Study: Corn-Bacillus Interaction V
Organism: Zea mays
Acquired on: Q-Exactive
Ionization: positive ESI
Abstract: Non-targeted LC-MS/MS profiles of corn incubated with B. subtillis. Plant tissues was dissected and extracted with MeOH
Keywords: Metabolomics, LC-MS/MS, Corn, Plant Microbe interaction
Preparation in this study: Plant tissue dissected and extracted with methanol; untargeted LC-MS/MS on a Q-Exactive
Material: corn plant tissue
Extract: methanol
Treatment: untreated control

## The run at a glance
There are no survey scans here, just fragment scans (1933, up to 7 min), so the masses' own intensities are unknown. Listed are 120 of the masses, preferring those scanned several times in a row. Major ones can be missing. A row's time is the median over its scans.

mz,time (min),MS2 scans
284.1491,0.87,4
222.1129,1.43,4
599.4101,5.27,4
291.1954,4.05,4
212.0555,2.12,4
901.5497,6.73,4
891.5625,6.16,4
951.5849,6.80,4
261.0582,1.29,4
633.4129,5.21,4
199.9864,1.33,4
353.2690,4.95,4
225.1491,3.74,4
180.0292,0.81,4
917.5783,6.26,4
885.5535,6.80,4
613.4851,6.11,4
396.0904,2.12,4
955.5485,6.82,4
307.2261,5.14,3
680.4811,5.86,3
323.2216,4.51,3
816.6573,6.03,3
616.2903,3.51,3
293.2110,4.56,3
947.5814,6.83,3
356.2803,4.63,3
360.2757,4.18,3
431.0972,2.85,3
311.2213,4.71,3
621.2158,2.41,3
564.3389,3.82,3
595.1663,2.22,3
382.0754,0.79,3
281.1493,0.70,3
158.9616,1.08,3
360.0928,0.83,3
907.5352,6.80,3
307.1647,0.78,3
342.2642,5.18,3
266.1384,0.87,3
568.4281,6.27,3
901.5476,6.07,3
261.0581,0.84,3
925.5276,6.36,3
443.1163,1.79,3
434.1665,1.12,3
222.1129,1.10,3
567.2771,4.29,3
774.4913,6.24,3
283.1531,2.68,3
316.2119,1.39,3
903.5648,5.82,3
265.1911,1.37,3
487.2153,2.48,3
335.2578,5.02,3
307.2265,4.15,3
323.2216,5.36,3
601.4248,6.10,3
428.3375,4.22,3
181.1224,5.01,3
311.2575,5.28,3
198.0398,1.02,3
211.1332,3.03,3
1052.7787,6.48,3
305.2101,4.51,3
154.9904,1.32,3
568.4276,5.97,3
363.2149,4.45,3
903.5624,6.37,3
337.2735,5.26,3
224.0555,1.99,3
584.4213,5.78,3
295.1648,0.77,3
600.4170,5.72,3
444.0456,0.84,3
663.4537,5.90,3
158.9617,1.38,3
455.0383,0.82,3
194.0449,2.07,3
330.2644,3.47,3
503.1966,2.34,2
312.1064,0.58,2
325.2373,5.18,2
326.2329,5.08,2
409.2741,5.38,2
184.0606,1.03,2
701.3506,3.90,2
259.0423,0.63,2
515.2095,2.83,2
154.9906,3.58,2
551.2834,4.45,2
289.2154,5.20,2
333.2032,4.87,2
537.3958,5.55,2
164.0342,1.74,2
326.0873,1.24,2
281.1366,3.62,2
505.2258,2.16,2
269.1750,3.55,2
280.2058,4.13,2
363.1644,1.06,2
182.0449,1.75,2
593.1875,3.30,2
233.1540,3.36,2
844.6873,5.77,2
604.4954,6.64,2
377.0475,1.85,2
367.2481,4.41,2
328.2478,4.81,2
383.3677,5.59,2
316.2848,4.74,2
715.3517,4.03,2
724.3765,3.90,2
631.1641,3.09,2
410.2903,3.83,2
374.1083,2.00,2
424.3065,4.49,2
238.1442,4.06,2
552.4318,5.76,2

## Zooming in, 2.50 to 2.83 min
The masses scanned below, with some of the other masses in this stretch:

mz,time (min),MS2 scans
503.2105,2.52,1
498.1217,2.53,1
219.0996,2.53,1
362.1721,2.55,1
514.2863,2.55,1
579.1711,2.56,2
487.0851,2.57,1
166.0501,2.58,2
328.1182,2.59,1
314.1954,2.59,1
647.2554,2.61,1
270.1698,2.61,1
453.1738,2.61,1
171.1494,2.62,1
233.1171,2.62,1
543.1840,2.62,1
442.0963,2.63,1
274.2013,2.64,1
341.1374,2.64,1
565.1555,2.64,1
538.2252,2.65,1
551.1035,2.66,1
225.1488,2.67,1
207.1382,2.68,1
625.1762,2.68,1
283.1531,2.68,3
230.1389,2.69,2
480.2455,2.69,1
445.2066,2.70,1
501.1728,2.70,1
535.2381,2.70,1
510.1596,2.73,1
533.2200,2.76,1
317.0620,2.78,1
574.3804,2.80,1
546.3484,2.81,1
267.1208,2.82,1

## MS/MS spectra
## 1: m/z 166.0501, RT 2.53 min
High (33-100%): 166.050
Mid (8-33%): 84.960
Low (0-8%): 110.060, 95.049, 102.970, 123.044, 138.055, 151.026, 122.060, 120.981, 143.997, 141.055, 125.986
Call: Reads as calcium adduct ion (CaC2H12N3O3+). (p = 0.59)

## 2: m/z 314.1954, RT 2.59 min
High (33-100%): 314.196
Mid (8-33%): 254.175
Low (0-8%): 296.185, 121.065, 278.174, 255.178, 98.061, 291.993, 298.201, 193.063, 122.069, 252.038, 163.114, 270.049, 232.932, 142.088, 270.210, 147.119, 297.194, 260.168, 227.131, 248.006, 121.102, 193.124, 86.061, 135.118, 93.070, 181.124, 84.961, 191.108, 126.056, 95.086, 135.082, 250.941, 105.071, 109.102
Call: Best ion formula, uncertain: C16H28NO5+. This scan alone may not settle the call. (p = 0.62).
Peak assignments:
121.065: C8H9O+ loss of C8H19NO4
254.175: C14H24NO3+ loss of C2H4O2
278.174: C16H24NO3+ loss of 2 H2O
296.185: C16H26NO4+ loss of H2O
314.196: C16H28NO5+ (precursor)

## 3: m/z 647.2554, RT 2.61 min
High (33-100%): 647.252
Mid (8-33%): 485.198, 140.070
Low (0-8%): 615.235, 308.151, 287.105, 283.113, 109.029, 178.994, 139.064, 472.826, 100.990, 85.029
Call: Best ion formula, uncertain: C27H44NaO16+. This scan alone may not settle the call. (p = 0.60).
Peak assignments:
85.029: C4H5O2+
109.029: C6H5O2+
283.113: C21H15O+
485.198: C21H34NaO11+ loss of C6H10O5
647.252: C27H44NaO16+ (precursor)

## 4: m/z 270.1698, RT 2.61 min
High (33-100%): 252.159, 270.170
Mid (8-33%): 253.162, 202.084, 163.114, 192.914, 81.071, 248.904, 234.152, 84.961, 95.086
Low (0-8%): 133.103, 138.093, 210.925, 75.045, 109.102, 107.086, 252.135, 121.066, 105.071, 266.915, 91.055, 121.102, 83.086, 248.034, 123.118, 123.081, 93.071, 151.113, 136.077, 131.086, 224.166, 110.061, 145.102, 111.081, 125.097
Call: Likely formula C14H23NO4 ([M+H]+, ion C14H24NO4+). (p = 0.78).
Peak assignments:
75.045: C3H7O2+ loss of C11H17NO2
81.071: C6H9+ loss of C8H15NO4
95.086: C7H11+ loss of C7H13NO4
105.071: C8H9+ loss of C6H15NO4
107.086: C8H11+ loss of C6H13NO4
109.102: C8H13+ loss of C6H11NO4
252.159: C14H22NO3+ loss of H2O
270.170: C14H24NO4+ (precursor)

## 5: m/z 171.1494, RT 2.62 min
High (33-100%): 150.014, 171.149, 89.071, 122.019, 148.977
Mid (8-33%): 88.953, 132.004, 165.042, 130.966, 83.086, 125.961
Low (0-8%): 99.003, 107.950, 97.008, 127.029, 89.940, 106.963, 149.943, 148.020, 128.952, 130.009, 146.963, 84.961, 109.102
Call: Best ion formula, uncertain: C9H19N2O+. This spectrum alone may not be enough to confirm it. Some main peaks are unassigned, so the spectrum may be mixed.

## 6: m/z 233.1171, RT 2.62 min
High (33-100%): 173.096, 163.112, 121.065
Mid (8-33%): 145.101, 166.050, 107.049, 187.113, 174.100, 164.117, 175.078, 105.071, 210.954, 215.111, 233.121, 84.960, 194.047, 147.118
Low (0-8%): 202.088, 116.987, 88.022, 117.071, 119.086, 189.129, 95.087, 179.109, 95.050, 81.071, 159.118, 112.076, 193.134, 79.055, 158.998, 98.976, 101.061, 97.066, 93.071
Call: Best ion formula, uncertain: C14H17O3+. May be an in-source fragment. (p = 0.87).
Peak assignments:
81.071: C6H9+ loss of C8H8O3
95.050: C6H7O+ loss of C8H10O2
95.087: C7H11+ loss of C7H6O3
107.049: C7H7O+ loss of C7H10O2
117.071: C9H9+ loss of C5H8O3
119.086: C9H11+ loss of C5H6O3
121.065: C8H9O+ loss of C6H8O2
145.101: C11H13+ loss of C3H4O3
163.112: C11H15O+ loss of C3H2O2
173.096: C12H13O+ loss of C2H4O2
187.113: C13H15O+ loss of CH2O2

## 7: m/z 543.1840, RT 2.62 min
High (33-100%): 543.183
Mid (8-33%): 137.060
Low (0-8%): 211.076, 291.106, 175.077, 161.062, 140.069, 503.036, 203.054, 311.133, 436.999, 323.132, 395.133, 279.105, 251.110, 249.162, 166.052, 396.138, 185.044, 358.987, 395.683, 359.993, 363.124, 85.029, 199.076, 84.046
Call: Likely formula C26H32O11 ([M+Na]+, ion C26H32NaO11+). This scan alone may not settle the call. (p = 0.73).
Peak assignments:
85.029: C4H5O2+
137.060: C8H9O2+
185.044: C8H9O5+
199.076: C13H11O2+
203.054: C8H11O6+
211.076: C14H11O2+
279.105: C9H20NaO8+
291.106: C10H20NaO8+
311.133: C12H23O9+
396.138: C17H25NaO9+•
543.183: C26H32NaO11+ (precursor)

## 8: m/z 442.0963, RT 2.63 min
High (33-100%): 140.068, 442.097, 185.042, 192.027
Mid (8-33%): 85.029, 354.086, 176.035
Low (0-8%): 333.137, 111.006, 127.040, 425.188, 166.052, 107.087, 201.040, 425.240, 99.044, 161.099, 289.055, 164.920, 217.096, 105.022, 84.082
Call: Best ion formula, uncertain: C16H21NNaO12+. (p = 0.59).
Peak assignments:
85.029: C4H5O2+
127.040: C6H7O3+
140.068: C5H11NNaO2+
176.035: C9H6NO3+
185.042: C6H10NaO5+
192.027: C7H7NNaO4+
201.040: C8H9O6+
442.097: C16H21NNaO12+ (precursor)

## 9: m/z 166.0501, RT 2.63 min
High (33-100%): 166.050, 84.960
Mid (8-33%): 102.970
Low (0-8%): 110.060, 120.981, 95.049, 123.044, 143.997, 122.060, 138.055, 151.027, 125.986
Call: Reads as calcium adduct ion (CaC2H12N3O3+). (p = 0.59)

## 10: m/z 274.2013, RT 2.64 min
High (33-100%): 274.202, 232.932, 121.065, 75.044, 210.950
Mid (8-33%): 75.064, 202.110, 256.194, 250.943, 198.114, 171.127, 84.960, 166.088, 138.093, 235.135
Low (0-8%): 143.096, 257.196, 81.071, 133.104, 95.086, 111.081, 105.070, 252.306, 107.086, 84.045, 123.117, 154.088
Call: Best ion formula, uncertain: C14H28NO4+.

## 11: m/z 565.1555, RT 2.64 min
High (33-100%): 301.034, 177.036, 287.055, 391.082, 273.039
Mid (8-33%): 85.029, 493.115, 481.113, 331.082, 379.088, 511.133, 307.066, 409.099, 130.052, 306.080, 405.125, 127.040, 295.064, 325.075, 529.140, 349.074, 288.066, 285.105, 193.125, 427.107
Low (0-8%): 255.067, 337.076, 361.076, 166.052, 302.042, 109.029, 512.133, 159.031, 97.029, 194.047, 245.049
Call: Likely formula C26H28O14 ([M+H]+, ion C26H29O14+). (p = 0.94).
Peak assignments:
85.029: C4H5O2+
97.029: C5H5O2+
109.029: C6H5O2+
245.049: C6H13O10+
273.039: C14H9O6+
287.055: C15H11O6+
301.034: C15H9O7+
307.066: C11H15O10+
331.082: C17H15O7+
337.076: C12H17O11+
361.076: C14H17O11+
379.088: C14H19O12+ loss of C12H10O2
409.099: C15H21O13+ loss of C11H8O
427.107: C15H23O14+ loss of C11H6
481.113: C25H21O10+
493.115: C26H21O10+

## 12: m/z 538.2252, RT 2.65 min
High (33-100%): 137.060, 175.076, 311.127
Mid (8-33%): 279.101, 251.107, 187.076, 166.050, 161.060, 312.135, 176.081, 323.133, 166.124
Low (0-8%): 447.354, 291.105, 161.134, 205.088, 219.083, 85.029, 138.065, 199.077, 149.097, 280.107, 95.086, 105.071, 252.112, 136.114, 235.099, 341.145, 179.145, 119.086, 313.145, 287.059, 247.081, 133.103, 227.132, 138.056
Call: Composition C26H36NO11+; not identified further. (p = 1.00). Class: 2-arylbenzofuran flavonoids.
Peak assignments:
85.029: C4H5O2+
137.060: C8H9O2+
161.060: C10H9O2+
166.050: C8H8NO3+
175.076: C11H11O2+
187.076: C12H11O2+
251.107: C17H15O2+
279.101: C18H15O3+
311.127: C19H19O4+
312.135: C19H20O4+•
323.133: C13H23O9+

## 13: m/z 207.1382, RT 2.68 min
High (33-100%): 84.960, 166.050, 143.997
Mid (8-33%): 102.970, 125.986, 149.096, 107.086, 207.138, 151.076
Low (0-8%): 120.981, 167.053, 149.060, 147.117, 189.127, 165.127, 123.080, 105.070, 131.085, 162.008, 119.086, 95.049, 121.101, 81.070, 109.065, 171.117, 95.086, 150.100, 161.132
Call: Composition C13H19O2+; not identified further. This scan alone may not settle the call. Some main peaks are unassigned, so the spectrum may be mixed.

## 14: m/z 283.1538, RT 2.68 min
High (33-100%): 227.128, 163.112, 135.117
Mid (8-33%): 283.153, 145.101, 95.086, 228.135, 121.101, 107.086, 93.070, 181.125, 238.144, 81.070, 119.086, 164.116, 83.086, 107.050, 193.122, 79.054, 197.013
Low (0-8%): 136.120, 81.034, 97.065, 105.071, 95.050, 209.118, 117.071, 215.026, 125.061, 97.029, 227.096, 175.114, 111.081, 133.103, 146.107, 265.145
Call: Likely formula C15H22O5 ([M+H]+, ion C15H23O5+). (p = 0.78).
Peak assignments:
79.054: C6H7+
81.034: C5H5O+
81.070: C6H9+
83.086: C6H11+
93.070: C7H9+ loss of C8H14O5
95.086: C7H11+ loss of C8H12O5
97.065: C6H9O+ loss of C9H14O4
107.086: C8H11+ loss of C7H12O5
119.086: C9H11+ loss of C6H12O5
135.117: C10H15+ loss of C5H8O5
145.101: C11H13+ loss of C4H10O5
163.112: C11H15O+ loss of C4H8O4
193.122: C12H17O2+ loss of C3H6O3
209.118: C12H17O3+ loss of C3H6O2
227.128: C12H19O4+ loss of C3H4O
283.153: C15H23O5+ (precursor)

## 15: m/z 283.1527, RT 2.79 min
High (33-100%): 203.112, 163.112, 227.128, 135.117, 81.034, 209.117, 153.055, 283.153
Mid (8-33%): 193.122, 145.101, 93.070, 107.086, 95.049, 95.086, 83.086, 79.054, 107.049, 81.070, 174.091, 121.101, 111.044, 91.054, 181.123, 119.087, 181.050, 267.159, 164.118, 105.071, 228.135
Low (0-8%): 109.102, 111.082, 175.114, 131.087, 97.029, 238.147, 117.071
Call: Likely formula C15H22O5 ([M+H]+, ion C15H23O5+). This scan alone may not settle the call. (p = 0.71).
Peak assignments:
79.054: C6H7+
81.034: C5H5O+
81.070: C6H9+
83.086: C6H11+
91.054: C7H7+ loss of C8H16O5
93.070: C7H9+ loss of C8H14O5
95.049: C6H7O+ loss of C9H16O4
95.086: C7H11+ loss of C8H12O5
97.029: C5H5O2+ loss of C10H18O3
107.049: C7H7O+ loss of C8H16O4
107.086: C8H11+ loss of C7H12O5
109.102: C8H13+ loss of C7H10O5
111.044: C6H7O2+ loss of C9H16O3
135.117: C10H15+ loss of C5H8O5
145.101: C11H13+ loss of C4H10O5
153.055: C8H9O3+ loss of C7H14O2
163.112: C11H15O+ loss of C4H8O4
181.050: C9H9O4+ loss of C6H14O
181.123: C11H17O2+ loss of C4H6O3
193.122: C12H17O2+ loss of C3H6O3
209.117: C12H17O3+ loss of C3H6O2
227.128: C12H19O4+ loss of C3H4O
283.153: C15H23O5+ (precursor)

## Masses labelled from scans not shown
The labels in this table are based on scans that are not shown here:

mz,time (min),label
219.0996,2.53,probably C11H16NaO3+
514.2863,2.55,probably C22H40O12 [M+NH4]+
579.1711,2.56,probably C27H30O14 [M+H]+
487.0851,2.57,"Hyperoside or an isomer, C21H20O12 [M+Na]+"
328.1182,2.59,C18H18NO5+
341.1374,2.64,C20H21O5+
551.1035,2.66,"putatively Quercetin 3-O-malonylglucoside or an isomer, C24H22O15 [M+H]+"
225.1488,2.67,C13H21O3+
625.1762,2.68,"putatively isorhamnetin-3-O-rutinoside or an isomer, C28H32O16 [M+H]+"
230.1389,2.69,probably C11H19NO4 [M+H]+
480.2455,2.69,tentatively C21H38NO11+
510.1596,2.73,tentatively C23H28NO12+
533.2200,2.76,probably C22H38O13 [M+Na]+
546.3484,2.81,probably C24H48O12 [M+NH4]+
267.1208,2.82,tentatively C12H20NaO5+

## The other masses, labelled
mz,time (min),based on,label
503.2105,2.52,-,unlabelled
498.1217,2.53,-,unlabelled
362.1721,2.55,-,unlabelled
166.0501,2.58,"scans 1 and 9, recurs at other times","probably a calcium adduct ion (perhaps background, or a peak's tail)"
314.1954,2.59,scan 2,tentatively C16H28NO5+
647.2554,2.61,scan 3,tentatively C27H44NaO16+
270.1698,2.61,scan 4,probably C14H23NO4 [M+H]+
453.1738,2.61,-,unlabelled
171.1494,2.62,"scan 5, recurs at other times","tentatively C9H19N2O+ (the spectrum may be mixed) (perhaps background, or a peak's tail)"
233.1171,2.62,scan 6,tentatively C14H17O3+
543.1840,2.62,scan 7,probably C26H32O11 [M+Na]+
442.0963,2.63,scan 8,tentatively C16H21NNaO12+
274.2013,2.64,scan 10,tentatively C14H28NO4+
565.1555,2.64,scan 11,probably C26H28O14 [M+H]+
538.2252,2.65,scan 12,C26H36NO11+
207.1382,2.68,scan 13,probably C13H19O2+ (the spectrum may be mixed)
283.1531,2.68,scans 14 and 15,probably C15H22O5 [M+H]+
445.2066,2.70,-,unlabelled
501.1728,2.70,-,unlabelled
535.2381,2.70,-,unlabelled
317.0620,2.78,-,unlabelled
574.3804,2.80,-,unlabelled